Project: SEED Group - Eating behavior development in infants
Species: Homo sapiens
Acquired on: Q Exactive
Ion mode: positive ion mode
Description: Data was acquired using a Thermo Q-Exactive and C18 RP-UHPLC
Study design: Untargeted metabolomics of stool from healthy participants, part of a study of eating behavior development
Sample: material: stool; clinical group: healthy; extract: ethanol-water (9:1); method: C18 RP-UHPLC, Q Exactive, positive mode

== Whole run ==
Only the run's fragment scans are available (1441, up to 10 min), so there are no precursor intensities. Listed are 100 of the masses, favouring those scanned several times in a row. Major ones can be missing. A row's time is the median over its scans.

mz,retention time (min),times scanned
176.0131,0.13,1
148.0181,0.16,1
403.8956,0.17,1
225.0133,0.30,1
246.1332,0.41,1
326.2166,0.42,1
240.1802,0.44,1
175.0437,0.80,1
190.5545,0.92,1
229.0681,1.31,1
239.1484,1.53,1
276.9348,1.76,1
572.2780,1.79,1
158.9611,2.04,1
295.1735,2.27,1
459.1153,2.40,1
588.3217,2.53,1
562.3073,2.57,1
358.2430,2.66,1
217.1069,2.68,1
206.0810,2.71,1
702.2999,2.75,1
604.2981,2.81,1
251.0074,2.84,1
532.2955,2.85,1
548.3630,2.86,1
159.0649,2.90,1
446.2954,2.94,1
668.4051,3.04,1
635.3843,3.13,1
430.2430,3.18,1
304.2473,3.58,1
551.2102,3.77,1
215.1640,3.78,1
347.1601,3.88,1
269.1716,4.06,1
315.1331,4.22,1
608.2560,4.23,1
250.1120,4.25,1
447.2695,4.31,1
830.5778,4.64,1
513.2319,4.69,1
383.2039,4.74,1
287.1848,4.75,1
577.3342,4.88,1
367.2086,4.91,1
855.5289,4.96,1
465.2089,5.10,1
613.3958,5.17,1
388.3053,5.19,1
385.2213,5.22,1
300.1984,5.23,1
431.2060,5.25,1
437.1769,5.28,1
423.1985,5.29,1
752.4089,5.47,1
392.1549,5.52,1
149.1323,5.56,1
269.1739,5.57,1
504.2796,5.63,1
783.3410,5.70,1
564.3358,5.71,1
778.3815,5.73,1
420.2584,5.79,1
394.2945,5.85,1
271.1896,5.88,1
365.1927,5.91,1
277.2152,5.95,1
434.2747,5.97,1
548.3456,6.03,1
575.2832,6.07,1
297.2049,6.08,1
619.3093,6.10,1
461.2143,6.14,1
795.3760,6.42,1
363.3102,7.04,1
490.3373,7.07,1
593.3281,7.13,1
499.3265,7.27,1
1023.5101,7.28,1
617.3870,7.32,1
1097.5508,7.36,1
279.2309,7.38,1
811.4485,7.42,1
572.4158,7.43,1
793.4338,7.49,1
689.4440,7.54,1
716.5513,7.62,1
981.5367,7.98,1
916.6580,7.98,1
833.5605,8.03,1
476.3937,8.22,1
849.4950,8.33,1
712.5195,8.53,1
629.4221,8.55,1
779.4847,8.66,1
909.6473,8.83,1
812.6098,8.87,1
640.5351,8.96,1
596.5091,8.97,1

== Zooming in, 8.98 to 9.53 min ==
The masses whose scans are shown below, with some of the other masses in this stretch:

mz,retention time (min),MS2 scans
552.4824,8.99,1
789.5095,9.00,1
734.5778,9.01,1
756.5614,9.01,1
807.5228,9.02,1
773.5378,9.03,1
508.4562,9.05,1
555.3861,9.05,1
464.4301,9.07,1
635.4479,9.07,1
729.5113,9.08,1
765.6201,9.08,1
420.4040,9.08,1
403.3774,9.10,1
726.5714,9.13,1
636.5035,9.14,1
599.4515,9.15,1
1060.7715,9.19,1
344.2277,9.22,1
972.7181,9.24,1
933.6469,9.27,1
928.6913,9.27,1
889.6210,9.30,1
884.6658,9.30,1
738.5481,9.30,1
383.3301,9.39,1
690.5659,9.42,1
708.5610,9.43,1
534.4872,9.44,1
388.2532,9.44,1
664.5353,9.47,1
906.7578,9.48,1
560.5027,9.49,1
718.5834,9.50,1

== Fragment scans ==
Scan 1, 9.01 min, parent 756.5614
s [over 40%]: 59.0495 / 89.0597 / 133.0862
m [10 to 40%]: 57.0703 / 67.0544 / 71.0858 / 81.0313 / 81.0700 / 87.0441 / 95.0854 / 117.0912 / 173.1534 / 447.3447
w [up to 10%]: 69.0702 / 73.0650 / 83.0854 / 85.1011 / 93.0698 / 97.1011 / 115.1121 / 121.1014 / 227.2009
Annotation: Likely the lipid HexCer 34:0;O4 (C40H79NO10, [M+Na]+). This ion alone may not settle the call. Confidence 0.73.

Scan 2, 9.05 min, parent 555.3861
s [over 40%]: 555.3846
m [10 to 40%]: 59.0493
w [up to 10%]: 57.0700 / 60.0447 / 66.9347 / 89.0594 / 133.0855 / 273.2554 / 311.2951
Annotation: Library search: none. No confident formula. Low-mass fragments fit 89.0594 C4H9O2+, 60.0447 C2H6NO+, 59.0493 C3H7O+, 57.0700 C4H9+. Commonly read as 89.0594 (polyethylene glycol unit), though other structures fit.

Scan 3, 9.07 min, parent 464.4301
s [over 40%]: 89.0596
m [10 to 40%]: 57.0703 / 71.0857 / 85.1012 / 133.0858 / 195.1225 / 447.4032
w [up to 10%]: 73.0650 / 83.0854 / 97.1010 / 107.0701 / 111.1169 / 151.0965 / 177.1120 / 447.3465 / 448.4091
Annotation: Assigned ions: 447.4032 C26H55O5+, 195.1225 C8H19O5+, 107.0701 C4H11O3+, 85.1012 C6H13+, 71.0857 C5H11+, 57.0703 C4H9+. Tentatively 2-[2-[2-(2-octadecoxyethoxy)ethoxy]ethoxy]ethanol, CCCCCCCCCCCCCCCCCCOCCOCCOCCOCCO or a related isomer (C26H54O5, [M+NH4]+). Confidence 0.68. Class: Organooxygen compounds.

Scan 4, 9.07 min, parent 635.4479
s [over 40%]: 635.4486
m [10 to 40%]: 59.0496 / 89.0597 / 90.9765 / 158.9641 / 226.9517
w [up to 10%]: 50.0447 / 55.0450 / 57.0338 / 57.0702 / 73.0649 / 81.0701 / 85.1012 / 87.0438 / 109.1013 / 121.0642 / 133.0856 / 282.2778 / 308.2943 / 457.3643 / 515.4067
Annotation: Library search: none. No confident formula. Low-mass fragments fit 89.0597 C4H9O2+, 87.0438 C4H7O2+, 81.0701 C6H9+, 59.0496 C3H7O+, 57.0702 C4H9+. Commonly read as 89.0597 (polyethylene glycol unit), though other structures fit.

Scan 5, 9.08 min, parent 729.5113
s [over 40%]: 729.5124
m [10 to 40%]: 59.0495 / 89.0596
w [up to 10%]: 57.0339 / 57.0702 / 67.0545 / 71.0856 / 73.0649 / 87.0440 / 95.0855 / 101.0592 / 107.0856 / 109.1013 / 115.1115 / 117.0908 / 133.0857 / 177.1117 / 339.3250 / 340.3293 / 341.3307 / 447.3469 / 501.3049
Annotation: Likely formula C38H74O11 ([M+Na]+, ion C38H74NaO11+). This ion alone may not settle the call. Confidence 0.85.

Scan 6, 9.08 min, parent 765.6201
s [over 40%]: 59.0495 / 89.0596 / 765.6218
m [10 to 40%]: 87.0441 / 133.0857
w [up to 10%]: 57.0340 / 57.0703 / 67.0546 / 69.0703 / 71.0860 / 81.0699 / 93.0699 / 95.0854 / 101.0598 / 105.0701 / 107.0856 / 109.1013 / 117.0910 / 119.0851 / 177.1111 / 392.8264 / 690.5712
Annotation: Best ion formula, uncertain: C44H86NaO8+. This ion alone may not settle the call. Confidence 0.62.

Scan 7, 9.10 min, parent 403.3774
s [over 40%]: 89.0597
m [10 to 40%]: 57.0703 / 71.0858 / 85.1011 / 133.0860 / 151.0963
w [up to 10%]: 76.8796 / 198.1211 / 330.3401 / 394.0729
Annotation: Peaks explained: 151.0963 C6H15O4+, 85.1011 C6H13+, 71.0858 C5H11+, 57.0703 C4H9+. Likely 2-[2-(2-octadecoxyethoxy)ethoxy]ethanol, CCCCCCCCCCCCCCCCCCOCCOCCOCCO or a close isomer (C24H50O4, [M+H]+). Confidence 0.71. Class: Organooxygen compounds.

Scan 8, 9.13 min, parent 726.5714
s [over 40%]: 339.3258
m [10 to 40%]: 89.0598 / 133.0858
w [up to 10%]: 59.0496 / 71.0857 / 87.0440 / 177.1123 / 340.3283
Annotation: Peaks explained: 339.3258 C22H43O2+, 59.0496 C3H7O+. Likely formula C38H76O11 ([M+NH4]+, ion C38H80NO11+). Confidence 0.74.
Structure candidates for C38H76O11 [M+NH4]+, most likely first: 23% CCCCCCCCC=CCCCCCCCCOCCOCCOCCOCCOCCOCCOCCOCCOCCOCCO; 11% CCCCCCCCCCCCCCCCCCCC(=O)OCCOCCOCCOCCOCCOCCOCCOCCOCCO (in silico); 66% other

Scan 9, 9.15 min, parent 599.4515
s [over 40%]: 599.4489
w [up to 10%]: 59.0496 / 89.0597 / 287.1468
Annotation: Best ion formula, uncertain: C32H64NaO8+. This scan alone may not settle the call. Confidence 0.66.

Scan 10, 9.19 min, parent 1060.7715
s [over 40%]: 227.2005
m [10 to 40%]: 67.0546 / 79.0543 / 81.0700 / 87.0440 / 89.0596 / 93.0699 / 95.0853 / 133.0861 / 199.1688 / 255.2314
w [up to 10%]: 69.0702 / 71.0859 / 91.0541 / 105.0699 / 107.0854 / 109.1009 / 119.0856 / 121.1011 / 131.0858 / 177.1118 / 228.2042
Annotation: Likely formula C54H106O18 ([M+NH4]+, ion C54H110NO18+). This scan alone may not settle the call. Confidence 0.70.
Structure candidates for C54H106O18 [M+NH4]+, most likely first: 8% CCCCCCCCCCCC(=O)OCCOCCOCCOCCOCCOCCOCCOCCOCCOCCOCCOCCOCCOCCOCCOC(=O)CCCCCCCCCCC (in silico); 3% CCCCCCCCCCCCCC(=O)OCCOCCOCCOCCOCCOCCOCCOCCOCCOCCOCCOCCOCCOCCOCCOC(=O)CCCCCCCCC (in silico); 89% other

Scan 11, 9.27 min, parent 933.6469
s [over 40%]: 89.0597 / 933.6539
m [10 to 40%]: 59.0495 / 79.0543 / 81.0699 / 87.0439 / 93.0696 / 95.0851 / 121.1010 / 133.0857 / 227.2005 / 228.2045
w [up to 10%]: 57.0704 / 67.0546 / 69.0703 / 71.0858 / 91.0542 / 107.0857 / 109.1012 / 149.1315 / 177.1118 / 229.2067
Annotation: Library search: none. No confident formula. Low-mass fragments fit 95.0851 C7H11+, 93.0696 C7H9+, 89.0597 C4H9O2+, 87.0439 C4H7O2+, 59.0495 C3H7O+. Commonly read as 89.0597 (polyethylene glycol unit), though other structures fit.

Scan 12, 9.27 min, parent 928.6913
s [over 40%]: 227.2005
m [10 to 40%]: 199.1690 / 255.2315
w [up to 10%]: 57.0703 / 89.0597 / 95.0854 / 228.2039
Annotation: Peaks explained: 255.2315 C16H31O2+, 227.2005 C14H27O2+, 199.1690 C12H23O2+. Tentatively CCCCCCCCCCCC(=O)OCCOCCOCCOCCOCCOCCOCCOCCOCCOCCOCCOCCOC(=O)CCCCCCCCCCC or a related isomer (C48H94O15, [M+NH4]+). Confidence 0.54. Class: Glycerolipids.

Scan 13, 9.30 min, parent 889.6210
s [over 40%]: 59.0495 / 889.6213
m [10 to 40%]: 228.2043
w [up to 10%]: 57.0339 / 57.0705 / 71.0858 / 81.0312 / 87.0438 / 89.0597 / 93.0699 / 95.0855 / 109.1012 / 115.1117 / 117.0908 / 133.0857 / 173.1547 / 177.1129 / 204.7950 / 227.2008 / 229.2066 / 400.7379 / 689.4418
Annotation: Tentatively CCCCCCCCCCCC(=O)OCCOCCOCCOCCOCCOCCOCCOCCOCCOCCOCCOC(=O)CCCCCCCCCCC or a related isomer (C46H90O14, [M+Na]+). This scan alone may not settle the call. Confidence 0.51.

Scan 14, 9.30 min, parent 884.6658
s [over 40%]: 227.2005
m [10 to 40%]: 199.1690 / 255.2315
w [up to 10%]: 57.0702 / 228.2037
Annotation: Appears at about the same time as scan 13, and together they fit one molecule, C46H90O14, as [M+Na]+ there and [M+NH4]+ here. That would make the ion C46H94NO14+.

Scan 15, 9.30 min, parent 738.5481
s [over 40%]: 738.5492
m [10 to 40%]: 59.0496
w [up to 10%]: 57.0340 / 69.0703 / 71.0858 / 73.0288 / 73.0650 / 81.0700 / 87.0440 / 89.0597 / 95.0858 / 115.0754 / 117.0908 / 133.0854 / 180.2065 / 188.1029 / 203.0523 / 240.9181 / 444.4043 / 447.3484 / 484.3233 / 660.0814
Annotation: Tentatively the lipid HexCer 34:1;O3 (C40H77NO9, [M+Na]+). This ion alone may not settle the call. Confidence 0.67.

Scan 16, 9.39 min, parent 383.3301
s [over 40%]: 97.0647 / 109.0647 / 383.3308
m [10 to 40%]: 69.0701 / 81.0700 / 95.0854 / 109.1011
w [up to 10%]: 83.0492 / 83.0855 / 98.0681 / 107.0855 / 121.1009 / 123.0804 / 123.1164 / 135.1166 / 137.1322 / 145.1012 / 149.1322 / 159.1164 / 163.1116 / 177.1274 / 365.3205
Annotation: Fragment formulas: 109.0647 C7H9O+, 97.0647 C6H9O+. Ion formula C27H43O+; adduct and structure open. Confidence 1.00.

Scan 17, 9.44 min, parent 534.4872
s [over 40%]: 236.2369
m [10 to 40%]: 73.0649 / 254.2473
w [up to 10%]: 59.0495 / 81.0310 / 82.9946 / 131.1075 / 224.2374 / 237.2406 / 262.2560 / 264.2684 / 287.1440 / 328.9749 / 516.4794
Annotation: Assigned ions: 254.2473 C16H32NO+, 236.2369 C16H30N+, 73.0649 C4H9O+. Tentatively the lipid Cer 34:3;O2 (C34H63NO3, [M+H]+). Confidence 0.65.

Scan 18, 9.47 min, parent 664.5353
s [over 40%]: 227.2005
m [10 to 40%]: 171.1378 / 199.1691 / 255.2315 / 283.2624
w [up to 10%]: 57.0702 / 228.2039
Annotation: Fragment formulas: 283.2624 C18H35O2+, 255.2315 C16H31O2+, 227.2005 C14H27O2+, 199.1691 C12H23O2+, 171.1378 C10H19O2+. Tentatively CCCCCCCCCCCCCCCC(=O)OCCOCCOCCOCCOCCOCCOC(=O)CCCCCCC or a related isomer (C36H70O9, [M+NH4]+). Confidence 0.52. Class: Fatty Acyls.
Structure candidates for C36H70O9 [M+NH4]+, most likely first: 29% CCCCCCCCCCCCCCCC(=O)OCCOCCOCCOCCOCCOCCOC(=O)CCCCCCC; 28% CCCCCCCCCCCC(=O)OCCOCCOCCOCCOCCOCCOC(=O)CCCCCCCCCCC; 4% CCCCCCCCCCCCCC(=O)OCCOCCOCCOCCOCCOCCOC(=O)CCCCCCCCC (in silico); 39% other

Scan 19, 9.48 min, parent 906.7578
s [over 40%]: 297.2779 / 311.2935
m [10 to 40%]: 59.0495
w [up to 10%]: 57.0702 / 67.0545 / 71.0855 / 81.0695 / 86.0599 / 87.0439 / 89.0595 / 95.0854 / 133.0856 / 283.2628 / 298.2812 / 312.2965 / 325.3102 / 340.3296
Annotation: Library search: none. No confident formula. Low-mass fragments fit 89.0595 C4H9O2+, 87.0439 C4H7O2+, 59.0495 C3H7O+.

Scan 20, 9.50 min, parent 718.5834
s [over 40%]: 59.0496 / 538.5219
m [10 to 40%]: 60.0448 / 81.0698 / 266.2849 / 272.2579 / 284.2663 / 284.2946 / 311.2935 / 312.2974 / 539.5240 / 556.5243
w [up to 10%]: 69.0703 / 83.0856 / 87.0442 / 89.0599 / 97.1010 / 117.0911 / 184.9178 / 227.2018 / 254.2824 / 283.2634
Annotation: Ion formula C40H80NO9+; adduct and structure open. Confidence 1.00.

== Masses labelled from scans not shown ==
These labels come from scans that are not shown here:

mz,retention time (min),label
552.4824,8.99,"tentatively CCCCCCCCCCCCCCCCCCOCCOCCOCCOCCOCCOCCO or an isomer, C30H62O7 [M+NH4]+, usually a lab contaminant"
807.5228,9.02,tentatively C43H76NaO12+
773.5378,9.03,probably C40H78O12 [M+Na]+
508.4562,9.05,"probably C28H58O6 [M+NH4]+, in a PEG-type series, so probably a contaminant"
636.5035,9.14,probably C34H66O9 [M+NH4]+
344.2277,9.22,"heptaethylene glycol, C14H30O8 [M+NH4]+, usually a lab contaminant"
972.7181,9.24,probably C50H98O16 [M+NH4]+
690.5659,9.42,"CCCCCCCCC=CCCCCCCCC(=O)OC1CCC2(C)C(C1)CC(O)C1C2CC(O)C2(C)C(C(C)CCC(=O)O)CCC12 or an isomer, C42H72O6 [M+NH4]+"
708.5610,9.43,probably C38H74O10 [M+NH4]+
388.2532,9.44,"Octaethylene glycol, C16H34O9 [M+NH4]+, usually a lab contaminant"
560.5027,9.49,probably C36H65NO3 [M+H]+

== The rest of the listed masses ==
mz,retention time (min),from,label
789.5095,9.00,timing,probably [M+K]+ of the molecule that gives 773.5378 (C40H78O12)
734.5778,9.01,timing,probably [M+H]+ of the molecule that gives 756.5614 (likely HexCer 34:0;O4)
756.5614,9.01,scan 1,"likely HexCer 34:0;O4, C40H79NO10 [M+Na]+"
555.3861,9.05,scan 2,not assigned
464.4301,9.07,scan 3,"tentatively 2-[2-[2-(2-octadecoxyethoxy)ethoxy]ethoxy]ethanol or an isomer, C26H54O5 [M+NH4]+, usually a lab contaminant"
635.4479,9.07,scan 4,not assigned
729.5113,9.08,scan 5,probably C38H74O11 [M+Na]+
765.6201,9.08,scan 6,tentatively C44H86NaO8+
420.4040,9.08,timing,"probably [M+NH4]+ of the molecule that gives 403.3774 (likely 2-[2-(2-octadecoxyethoxy)ethoxy]ethanol or an isomer), usually a lab contaminant"
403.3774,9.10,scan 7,"likely 2-[2-(2-octadecoxyethoxy)ethoxy]ethanol or an isomer, C24H50O4 [M+H]+, usually a lab contaminant"
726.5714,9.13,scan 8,probably C38H76O11 [M+NH4]+
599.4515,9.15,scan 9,tentatively C32H64NaO8+
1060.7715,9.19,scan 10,probably C54H106O18 [M+NH4]+
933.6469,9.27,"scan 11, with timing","probably [M+Na]+ of the molecule that gives 928.6913 (C48H94O15), usually a lab contaminant"
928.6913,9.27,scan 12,"tentatively CCCCCCCCCCCC(=O)OCCOCCOCCOCCOCCOCCOCCOCCOCCOCCOCCOCCOC(=O)CCCCCCCCCCC or an isomer, C48H94O15 [M+NH4]+, usually a lab contaminant"
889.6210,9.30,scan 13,"tentatively CCCCCCCCCCCC(=O)OCCOCCOCCOCCOCCOCCOCCOCCOCCOCCOCCOC(=O)CCCCCCCCCCC or an isomer, C46H90O14 [M+Na]+, usually a lab contaminant"
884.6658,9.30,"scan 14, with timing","probably [M+NH4]+ of the molecule that gives 889.6210 (C46H90O14), usually a lab contaminant"
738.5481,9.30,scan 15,"tentatively HexCer 34:1;O3, C40H77NO9 [M+Na]+"
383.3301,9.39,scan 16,C27H43O+
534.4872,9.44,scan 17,"tentatively Cer 34:3;O2, C34H63NO3 [M+H]+"
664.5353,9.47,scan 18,"tentatively CCCCCCCCCCCCCCCC(=O)OCCOCCOCCOCCOCCOCCOC(=O)CCCCCCC or an isomer, C36H70O9 [M+NH4]+, usually a lab contaminant"
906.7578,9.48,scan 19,not assigned
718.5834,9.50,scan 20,C40H80NO9+

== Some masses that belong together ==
- At 9.01 min, 2 masses probably come from one molecule, likely HexCer 34:0;O4 (C40H79NO10): 756.5614 [M+Na]+ and 734.5778 [M+H]+.
- At 9.03 min, 2 masses probably come from one molecule, C40H78O12: 773.5378 [M+Na]+ and 789.5095 [M+K]+.
- At 9.10 min, 2 masses probably come from one molecule, likely 2-[2-(2-octadecoxyethoxy)ethoxy]ethanol or an isomer (C24H50O4), usually a lab contaminant: 403.3774 [M+H]+ and 420.4040 [M+NH4]+.
- At 9.27 min, 2 masses probably come from one molecule, tentatively CCCCCCCCCCCC(=O)OCCOCCOCCOCCOCCOCCOCCOCCOCCOCCOCCOCCOC(=O)CCCCCCCCCCC or an isomer (C48H94O15), usually a lab contaminant: 928.6913 [M+NH4]+ and 933.6469 [M+Na]+.
- At 9.30 min, 2 masses probably come from one molecule, tentatively CCCCCCCCCCCC(=O)OCCOCCOCCOCCOCCOCCOCCOCCOCCOCCOCCOC(=O)CCCCCCCCCCC or an isomer (C46H90O14), usually a lab contaminant: 889.6210 [M+Na]+ and 884.6658 [M+NH4]+.